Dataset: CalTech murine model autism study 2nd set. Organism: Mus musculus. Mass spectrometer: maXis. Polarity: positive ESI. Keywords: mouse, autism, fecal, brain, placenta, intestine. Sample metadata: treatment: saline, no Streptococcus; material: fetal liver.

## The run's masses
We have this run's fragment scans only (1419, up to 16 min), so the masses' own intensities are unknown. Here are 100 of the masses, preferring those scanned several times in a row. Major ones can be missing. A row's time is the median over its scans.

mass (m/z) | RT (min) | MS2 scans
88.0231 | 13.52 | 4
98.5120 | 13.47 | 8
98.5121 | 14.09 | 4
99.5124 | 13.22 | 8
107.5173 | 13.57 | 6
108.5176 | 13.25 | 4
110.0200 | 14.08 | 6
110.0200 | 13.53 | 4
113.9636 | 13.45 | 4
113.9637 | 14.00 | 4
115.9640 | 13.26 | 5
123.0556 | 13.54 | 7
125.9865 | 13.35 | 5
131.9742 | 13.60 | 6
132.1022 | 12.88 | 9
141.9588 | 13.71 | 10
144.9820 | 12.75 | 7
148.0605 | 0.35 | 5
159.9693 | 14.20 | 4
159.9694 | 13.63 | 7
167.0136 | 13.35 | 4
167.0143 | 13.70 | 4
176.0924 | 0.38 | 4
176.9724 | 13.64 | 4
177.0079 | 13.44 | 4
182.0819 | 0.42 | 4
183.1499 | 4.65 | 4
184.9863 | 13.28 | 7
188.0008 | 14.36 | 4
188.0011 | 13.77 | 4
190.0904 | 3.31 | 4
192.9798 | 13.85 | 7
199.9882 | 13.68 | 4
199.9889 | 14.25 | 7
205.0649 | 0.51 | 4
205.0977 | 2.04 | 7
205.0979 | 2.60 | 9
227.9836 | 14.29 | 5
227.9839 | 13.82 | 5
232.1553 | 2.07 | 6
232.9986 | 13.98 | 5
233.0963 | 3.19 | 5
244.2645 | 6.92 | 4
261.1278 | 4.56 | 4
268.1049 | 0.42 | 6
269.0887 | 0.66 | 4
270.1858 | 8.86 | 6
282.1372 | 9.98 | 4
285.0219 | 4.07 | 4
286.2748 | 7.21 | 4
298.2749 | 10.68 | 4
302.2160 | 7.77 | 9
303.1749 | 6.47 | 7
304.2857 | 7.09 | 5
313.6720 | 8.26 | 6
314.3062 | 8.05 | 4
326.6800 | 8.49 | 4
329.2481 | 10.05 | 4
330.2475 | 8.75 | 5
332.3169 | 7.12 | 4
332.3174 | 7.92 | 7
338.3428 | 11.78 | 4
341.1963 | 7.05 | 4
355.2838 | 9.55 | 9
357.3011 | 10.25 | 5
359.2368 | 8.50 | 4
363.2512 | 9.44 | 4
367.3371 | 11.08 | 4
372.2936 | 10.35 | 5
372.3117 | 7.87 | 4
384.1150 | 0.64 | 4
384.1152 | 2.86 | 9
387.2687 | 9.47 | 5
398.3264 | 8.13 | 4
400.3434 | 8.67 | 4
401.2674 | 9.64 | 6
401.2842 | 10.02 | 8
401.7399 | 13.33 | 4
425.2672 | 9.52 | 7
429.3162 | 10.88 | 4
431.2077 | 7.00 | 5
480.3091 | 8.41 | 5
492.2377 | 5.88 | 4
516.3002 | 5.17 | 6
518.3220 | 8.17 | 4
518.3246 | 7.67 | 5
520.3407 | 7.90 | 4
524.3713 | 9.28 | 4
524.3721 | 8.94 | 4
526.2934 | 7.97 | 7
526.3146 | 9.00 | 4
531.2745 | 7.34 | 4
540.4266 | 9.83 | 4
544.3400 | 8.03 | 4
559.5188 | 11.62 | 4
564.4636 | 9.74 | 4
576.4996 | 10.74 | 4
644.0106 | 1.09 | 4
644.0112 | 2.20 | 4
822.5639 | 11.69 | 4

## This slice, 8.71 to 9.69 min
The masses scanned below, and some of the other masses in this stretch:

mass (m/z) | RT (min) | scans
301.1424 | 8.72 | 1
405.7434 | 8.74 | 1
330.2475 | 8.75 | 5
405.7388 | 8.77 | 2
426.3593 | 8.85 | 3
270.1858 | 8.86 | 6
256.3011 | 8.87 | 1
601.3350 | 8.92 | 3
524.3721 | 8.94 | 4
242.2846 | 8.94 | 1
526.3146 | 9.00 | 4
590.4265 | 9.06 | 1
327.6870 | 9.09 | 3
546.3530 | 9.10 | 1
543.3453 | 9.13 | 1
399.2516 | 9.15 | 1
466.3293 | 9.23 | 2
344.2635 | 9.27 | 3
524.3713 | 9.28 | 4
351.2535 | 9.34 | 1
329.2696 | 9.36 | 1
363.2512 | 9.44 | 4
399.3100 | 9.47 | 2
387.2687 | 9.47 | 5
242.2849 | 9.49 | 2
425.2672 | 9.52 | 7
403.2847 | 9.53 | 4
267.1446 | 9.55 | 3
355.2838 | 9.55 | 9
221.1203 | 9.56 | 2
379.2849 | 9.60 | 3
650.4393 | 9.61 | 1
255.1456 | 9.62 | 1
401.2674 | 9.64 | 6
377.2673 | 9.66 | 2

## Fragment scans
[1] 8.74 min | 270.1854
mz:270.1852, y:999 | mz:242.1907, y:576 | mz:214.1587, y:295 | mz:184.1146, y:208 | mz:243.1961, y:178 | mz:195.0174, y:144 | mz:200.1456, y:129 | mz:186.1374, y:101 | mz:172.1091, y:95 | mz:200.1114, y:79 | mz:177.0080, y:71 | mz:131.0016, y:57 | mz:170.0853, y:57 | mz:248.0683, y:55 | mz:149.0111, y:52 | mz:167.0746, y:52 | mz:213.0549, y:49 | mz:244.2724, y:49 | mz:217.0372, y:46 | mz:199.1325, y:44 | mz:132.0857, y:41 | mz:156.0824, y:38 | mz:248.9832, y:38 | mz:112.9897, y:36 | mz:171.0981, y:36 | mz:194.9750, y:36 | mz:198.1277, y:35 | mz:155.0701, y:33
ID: C18H24NO+; most likely C18H23NO as [M+H]+. No structure assigned.

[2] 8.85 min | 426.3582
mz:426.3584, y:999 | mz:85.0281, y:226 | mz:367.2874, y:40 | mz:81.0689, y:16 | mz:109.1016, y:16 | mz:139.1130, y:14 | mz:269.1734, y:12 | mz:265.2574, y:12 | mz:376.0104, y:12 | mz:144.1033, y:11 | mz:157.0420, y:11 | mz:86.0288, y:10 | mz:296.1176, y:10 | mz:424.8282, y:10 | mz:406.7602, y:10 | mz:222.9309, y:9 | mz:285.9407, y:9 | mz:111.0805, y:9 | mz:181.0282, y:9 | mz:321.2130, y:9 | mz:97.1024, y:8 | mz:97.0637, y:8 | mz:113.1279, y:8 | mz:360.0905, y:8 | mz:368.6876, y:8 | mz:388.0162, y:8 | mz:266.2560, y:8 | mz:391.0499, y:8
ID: Lipid: CAR 18:1 (C25H47NO4, [M+H]+).
Peak assignments:
426.3584: precursor
367.2874: C22H39O4+ (C3H9N lost)
269.1734: C15H25O4+
144.1033: C7H14NO2+
139.1130: C9H15O+
109.1016: C8H13+
85.0281: C4H5O2+
81.0689: C6H9+

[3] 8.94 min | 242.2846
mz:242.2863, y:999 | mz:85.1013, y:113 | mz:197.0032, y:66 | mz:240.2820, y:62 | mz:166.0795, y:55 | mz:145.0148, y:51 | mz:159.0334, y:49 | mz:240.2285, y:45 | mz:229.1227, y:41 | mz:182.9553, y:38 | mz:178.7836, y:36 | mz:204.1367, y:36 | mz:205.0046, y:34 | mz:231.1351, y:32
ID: The ion is C16H36N+.

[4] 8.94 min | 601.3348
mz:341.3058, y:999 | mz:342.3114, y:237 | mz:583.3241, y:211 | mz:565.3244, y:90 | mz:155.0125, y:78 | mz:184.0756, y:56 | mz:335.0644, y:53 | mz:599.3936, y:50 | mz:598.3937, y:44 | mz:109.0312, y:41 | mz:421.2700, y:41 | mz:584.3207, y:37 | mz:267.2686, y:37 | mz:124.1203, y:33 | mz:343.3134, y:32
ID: [M+H]+ of LPI 18:0, C27H53O12P. Confidence 0.92.
Peak assignments:
583.3241: C27H52O11P+ (H2O lost)
421.2700: C21H42O6P+
341.3058: C21H41O3+

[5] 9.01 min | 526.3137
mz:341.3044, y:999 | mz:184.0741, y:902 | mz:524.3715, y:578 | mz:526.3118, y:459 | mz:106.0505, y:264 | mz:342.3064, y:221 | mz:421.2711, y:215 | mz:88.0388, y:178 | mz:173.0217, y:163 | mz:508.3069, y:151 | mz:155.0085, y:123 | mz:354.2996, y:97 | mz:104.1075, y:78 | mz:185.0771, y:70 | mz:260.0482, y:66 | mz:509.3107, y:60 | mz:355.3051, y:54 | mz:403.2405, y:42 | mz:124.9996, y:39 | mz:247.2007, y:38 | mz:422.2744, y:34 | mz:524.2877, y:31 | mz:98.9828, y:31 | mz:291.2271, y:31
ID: [M+H]+ of LPS 18:0, C24H48NO9P. Confidence 0.91.
Peak assignments:
526.3118: precursor
508.3069: C24H47NO8P+ (H2O lost)
421.2711: C21H42O6P+
354.2996: C21H40NO3+
341.3044: C21H41O3+
184.0741: C5H15NO4P+
173.0217: C3H10O6P+
106.0505: C3H8NO3+
104.1075: C5H14NO+
88.0388: C3H6NO2+

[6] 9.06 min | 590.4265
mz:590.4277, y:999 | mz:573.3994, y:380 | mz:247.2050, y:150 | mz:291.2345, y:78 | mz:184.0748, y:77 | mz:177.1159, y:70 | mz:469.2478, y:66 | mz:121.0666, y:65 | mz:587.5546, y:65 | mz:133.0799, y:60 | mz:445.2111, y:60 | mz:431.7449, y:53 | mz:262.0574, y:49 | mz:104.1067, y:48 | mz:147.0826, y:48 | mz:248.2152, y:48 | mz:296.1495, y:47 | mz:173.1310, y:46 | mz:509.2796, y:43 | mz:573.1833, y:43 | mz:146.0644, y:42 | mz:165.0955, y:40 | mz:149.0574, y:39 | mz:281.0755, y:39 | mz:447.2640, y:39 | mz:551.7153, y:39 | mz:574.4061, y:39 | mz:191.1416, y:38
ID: The ion is C31H60NO9+. A better scan would help confirm this. Confidence 0.93.
Peak assignments:
590.4277: precursor
573.3994: C31H57O9+ (NH3 lost)
296.1495: C15H22NO5+
291.2345: C19H31O2+
262.0574: C9H12NO8+
248.2152: C17H28O+•
247.2050: C17H27O+
184.0748: C12H10NO+
177.1159: C11H15NO+•

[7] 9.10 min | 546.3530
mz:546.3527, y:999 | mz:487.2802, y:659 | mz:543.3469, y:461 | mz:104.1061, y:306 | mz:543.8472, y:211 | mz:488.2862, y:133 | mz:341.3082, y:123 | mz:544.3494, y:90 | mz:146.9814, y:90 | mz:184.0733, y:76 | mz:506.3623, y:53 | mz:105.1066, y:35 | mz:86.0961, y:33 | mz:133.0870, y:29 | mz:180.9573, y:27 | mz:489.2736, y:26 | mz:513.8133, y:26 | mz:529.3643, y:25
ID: Probably LPC 18:0, C26H54NO7P, as [M+Na]+. Confidence 0.85.
Peak assignments:
546.3527: precursor
487.2802: C23H45NaO7P+ (C3H9N lost)
146.9814: C2H5NaO4P+
104.1061: C5H14NO+
86.0961: C5H12N+

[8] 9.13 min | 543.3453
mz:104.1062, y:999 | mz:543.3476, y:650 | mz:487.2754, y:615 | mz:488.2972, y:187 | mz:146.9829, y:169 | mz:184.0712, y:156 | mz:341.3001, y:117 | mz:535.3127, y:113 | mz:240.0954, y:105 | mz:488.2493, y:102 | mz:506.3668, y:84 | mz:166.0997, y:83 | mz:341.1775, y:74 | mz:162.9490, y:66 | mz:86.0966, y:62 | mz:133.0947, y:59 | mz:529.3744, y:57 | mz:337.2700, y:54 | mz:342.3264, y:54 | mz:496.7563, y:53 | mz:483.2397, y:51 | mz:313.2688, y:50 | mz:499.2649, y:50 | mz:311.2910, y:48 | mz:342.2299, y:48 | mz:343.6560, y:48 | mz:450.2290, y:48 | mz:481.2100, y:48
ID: Small ions: 104.1062 C5H14NO+, 86.0966 C5H12N+. Often a marker: 104.1062 (choline); isomers are possible. Formula: undetermined. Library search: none.

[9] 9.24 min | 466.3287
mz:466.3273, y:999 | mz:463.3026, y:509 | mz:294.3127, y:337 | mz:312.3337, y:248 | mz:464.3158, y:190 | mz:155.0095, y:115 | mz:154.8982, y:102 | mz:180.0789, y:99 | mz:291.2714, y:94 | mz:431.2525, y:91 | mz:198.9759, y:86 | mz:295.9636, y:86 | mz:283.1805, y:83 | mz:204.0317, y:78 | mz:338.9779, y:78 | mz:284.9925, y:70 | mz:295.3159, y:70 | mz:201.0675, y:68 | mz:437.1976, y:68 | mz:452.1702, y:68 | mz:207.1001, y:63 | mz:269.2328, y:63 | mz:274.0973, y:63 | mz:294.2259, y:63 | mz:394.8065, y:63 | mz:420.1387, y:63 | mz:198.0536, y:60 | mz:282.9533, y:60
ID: Best ion formula, uncertain: C23H49NO6P+.

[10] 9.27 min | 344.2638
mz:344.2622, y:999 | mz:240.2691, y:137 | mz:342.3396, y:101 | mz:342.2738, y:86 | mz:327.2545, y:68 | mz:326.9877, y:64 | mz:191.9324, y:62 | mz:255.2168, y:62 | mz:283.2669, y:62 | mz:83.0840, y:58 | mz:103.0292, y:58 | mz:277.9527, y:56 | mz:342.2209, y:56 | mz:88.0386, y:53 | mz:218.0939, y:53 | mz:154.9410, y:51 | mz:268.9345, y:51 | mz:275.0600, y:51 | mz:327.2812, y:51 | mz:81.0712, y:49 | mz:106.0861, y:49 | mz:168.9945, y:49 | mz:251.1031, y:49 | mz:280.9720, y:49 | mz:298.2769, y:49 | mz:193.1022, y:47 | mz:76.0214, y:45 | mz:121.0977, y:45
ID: Best ion formula, uncertain: C19H38NO2S+. A better scan would help confirm this.

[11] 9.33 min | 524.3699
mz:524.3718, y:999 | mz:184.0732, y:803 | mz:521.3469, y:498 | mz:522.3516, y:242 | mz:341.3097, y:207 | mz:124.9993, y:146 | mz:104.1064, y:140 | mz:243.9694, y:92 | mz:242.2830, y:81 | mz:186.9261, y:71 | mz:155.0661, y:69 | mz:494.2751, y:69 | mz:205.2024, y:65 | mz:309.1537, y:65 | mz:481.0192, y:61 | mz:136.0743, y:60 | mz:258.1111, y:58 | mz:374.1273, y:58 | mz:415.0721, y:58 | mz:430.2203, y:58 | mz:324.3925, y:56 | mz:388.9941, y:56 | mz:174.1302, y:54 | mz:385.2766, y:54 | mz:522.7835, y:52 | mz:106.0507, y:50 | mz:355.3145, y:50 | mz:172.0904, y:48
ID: lysophosphatidylcholine; LPC 18:0; C26H54NO7P; [M+H]+.
Peak assignments:
524.3718: precursor
341.3097: C24H39N+•
242.2830: C16H36N+
184.0732: C5H15NO4P+
124.9993: C2H6O4P+
106.0507: C3H8NO3+
104.1064: C5H14NO+

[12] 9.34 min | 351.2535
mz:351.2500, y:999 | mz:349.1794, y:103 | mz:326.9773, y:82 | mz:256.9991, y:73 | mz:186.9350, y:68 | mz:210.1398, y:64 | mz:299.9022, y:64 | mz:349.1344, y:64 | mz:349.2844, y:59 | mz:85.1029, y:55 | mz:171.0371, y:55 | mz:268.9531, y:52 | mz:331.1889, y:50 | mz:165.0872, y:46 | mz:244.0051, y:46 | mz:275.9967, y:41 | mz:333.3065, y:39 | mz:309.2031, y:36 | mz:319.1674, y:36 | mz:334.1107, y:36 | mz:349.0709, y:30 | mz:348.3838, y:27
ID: Best ion formula, uncertain: C19H36NaO4+. This ion alone may not settle the call.

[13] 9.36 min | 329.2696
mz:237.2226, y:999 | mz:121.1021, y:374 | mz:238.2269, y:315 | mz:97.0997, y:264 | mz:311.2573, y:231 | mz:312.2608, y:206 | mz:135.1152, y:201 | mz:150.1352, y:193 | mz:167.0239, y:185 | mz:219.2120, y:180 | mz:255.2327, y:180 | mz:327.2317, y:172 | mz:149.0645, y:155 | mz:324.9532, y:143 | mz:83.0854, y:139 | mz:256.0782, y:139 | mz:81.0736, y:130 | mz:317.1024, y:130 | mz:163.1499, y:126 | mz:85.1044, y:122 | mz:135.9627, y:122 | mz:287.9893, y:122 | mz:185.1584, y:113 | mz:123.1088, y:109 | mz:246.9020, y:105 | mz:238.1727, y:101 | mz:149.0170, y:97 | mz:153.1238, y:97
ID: A weak lead: MG 16:1, C19H36O4, [M+H]+.

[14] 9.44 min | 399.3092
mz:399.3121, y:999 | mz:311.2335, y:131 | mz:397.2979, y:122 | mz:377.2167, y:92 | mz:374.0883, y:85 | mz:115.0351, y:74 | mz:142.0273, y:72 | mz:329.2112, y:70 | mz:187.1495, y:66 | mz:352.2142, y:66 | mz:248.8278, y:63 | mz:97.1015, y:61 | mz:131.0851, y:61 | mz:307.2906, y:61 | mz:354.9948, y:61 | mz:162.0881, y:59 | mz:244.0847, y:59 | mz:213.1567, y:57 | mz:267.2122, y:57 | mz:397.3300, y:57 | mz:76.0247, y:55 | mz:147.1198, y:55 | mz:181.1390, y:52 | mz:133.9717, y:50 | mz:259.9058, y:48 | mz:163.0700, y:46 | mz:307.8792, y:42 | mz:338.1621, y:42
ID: Small ions: 97.1015 C7H13+. Formula: undetermined. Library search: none.

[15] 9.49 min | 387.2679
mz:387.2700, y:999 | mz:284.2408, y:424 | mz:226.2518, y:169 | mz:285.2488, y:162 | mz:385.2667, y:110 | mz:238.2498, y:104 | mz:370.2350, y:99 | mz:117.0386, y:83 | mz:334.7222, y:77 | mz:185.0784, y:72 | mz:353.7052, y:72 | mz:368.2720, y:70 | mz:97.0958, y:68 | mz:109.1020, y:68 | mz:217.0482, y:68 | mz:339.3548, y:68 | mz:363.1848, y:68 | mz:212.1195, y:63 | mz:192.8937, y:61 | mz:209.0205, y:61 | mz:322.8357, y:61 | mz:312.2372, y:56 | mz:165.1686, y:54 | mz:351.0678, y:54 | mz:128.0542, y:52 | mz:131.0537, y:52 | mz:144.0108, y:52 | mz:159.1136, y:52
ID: Mass differences fit C2H5NO2 to 312.2372. Small ions: 109.1020 C8H13+. Formula: undetermined. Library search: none.

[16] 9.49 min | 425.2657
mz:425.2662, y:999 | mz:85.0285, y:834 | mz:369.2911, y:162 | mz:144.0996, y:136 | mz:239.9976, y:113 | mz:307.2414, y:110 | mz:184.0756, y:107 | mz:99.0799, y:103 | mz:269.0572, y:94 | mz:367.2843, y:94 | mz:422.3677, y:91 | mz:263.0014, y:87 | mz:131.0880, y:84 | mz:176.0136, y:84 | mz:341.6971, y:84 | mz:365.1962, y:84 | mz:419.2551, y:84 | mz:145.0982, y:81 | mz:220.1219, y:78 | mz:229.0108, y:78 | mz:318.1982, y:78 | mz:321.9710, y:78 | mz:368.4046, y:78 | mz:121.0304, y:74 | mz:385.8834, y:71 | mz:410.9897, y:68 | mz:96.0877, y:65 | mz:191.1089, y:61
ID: Best ion formula, uncertain: C25H38NaO4+. This ion alone may not settle the call.

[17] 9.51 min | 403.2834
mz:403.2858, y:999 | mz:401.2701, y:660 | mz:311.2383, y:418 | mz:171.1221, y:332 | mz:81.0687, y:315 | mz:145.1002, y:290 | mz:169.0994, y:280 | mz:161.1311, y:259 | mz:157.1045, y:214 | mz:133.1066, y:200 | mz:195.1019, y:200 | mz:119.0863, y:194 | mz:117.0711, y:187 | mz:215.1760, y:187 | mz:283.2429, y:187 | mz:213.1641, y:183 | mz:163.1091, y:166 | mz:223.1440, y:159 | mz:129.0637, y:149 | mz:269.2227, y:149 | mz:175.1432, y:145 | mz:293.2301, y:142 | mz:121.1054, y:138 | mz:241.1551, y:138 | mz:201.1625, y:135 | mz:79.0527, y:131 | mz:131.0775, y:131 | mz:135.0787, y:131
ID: Best ion formula, uncertain: C25H39O4+.

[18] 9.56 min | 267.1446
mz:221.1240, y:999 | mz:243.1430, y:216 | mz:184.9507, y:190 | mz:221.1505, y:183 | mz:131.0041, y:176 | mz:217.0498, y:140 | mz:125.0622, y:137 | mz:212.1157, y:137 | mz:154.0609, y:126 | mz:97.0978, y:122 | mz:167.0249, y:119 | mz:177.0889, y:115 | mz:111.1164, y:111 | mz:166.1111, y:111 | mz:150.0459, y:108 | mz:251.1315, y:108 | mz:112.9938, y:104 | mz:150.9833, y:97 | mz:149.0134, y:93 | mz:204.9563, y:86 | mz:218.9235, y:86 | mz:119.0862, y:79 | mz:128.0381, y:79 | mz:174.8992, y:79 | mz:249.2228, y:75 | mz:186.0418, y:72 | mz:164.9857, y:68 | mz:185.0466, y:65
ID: Small ions: 111.1164 C8H15+. Formula: undetermined. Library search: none.

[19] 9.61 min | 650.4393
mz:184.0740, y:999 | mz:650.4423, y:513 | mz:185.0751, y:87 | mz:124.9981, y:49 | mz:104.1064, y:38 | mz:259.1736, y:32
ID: The ion is C33H65NO9P+. Confidence 1.00.
Peak assignments:
650.4423: precursor
184.0740: C5H15NO4P+

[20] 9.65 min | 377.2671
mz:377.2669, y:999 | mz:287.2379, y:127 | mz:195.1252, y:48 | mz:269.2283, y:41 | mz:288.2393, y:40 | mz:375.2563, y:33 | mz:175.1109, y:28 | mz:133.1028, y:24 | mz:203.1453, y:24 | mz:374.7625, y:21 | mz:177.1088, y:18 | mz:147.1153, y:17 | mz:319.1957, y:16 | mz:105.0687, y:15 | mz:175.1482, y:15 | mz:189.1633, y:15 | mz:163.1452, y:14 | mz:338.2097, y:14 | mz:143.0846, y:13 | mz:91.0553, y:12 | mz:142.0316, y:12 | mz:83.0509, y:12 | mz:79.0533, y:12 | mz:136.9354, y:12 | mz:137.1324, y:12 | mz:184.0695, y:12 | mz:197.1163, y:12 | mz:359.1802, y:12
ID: [M+Na]+ of MG 18:2, C21H38O4. This ion alone may not settle the call. Confidence 0.91.
Peak assignments:
377.2669: precursor
287.2379: C20H31O+
269.2283: C20H29+
189.1633: C14H21+
175.1482: C13H19+
137.1324: C10H17+
91.0553: C7H7+
79.0533: C6H7+

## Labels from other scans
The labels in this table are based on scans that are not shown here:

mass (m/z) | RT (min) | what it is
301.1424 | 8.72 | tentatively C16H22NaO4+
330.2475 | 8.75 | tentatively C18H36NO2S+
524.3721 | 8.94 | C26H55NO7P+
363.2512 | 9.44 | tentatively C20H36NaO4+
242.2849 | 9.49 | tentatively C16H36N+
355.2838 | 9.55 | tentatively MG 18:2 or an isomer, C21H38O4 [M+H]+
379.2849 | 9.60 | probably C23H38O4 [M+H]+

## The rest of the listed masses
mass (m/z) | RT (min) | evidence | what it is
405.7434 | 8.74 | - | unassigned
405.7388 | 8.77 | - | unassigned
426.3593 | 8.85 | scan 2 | CAR 18:1, C25H47NO4 [M+H]+
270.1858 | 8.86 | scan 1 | probably C18H23NO [M+H]+
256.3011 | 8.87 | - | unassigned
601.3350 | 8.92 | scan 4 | LPI 18:0, C27H53O12P [M+H]+
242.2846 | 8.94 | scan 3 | probably C16H36N+
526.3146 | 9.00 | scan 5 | LPS 18:0, C24H48NO9P [M+H]+
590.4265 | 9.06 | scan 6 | probably C31H60NO9+
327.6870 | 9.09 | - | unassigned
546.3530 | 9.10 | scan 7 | likely LPC 18:0, C26H54NO7P [M+Na]+
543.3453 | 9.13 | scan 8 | unassigned
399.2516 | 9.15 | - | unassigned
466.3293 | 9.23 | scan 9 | tentatively C23H49NO6P+
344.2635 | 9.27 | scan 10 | tentatively C19H38NO2S+
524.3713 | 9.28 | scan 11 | LPC 18:0, C26H54NO7P [M+H]+
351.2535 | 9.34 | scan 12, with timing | probably [M+Na]+ of the molecule that gives 329.2696 (tentatively MG 16:1)
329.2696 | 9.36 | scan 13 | tentatively MG 16:1, C19H36O4 [M+H]+
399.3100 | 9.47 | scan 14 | unassigned
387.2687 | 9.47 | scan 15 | unassigned
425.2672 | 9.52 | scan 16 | tentatively C25H38NaO4+
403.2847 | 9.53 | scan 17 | tentatively C25H39O4+
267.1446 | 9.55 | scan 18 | unassigned
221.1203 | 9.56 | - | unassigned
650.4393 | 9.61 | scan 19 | C33H65NO9P+
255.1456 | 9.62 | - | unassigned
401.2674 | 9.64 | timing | probably [M+Na]+ of the molecule that gives 379.2849 (C23H38O4)
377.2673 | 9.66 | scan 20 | likely MG 18:2, C21H38O4 [M+Na]+

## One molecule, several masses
- At 9.36 min, 2 masses probably come from one molecule, tentatively MG 16:1 (C19H36O4): 329.2696 [M+H]+ and 351.2535 [M+Na]+.
- At 9.60 min, 2 masses probably come from one molecule, C23H38O4: 379.2849 [M+H]+ and 401.2674 [M+Na]+.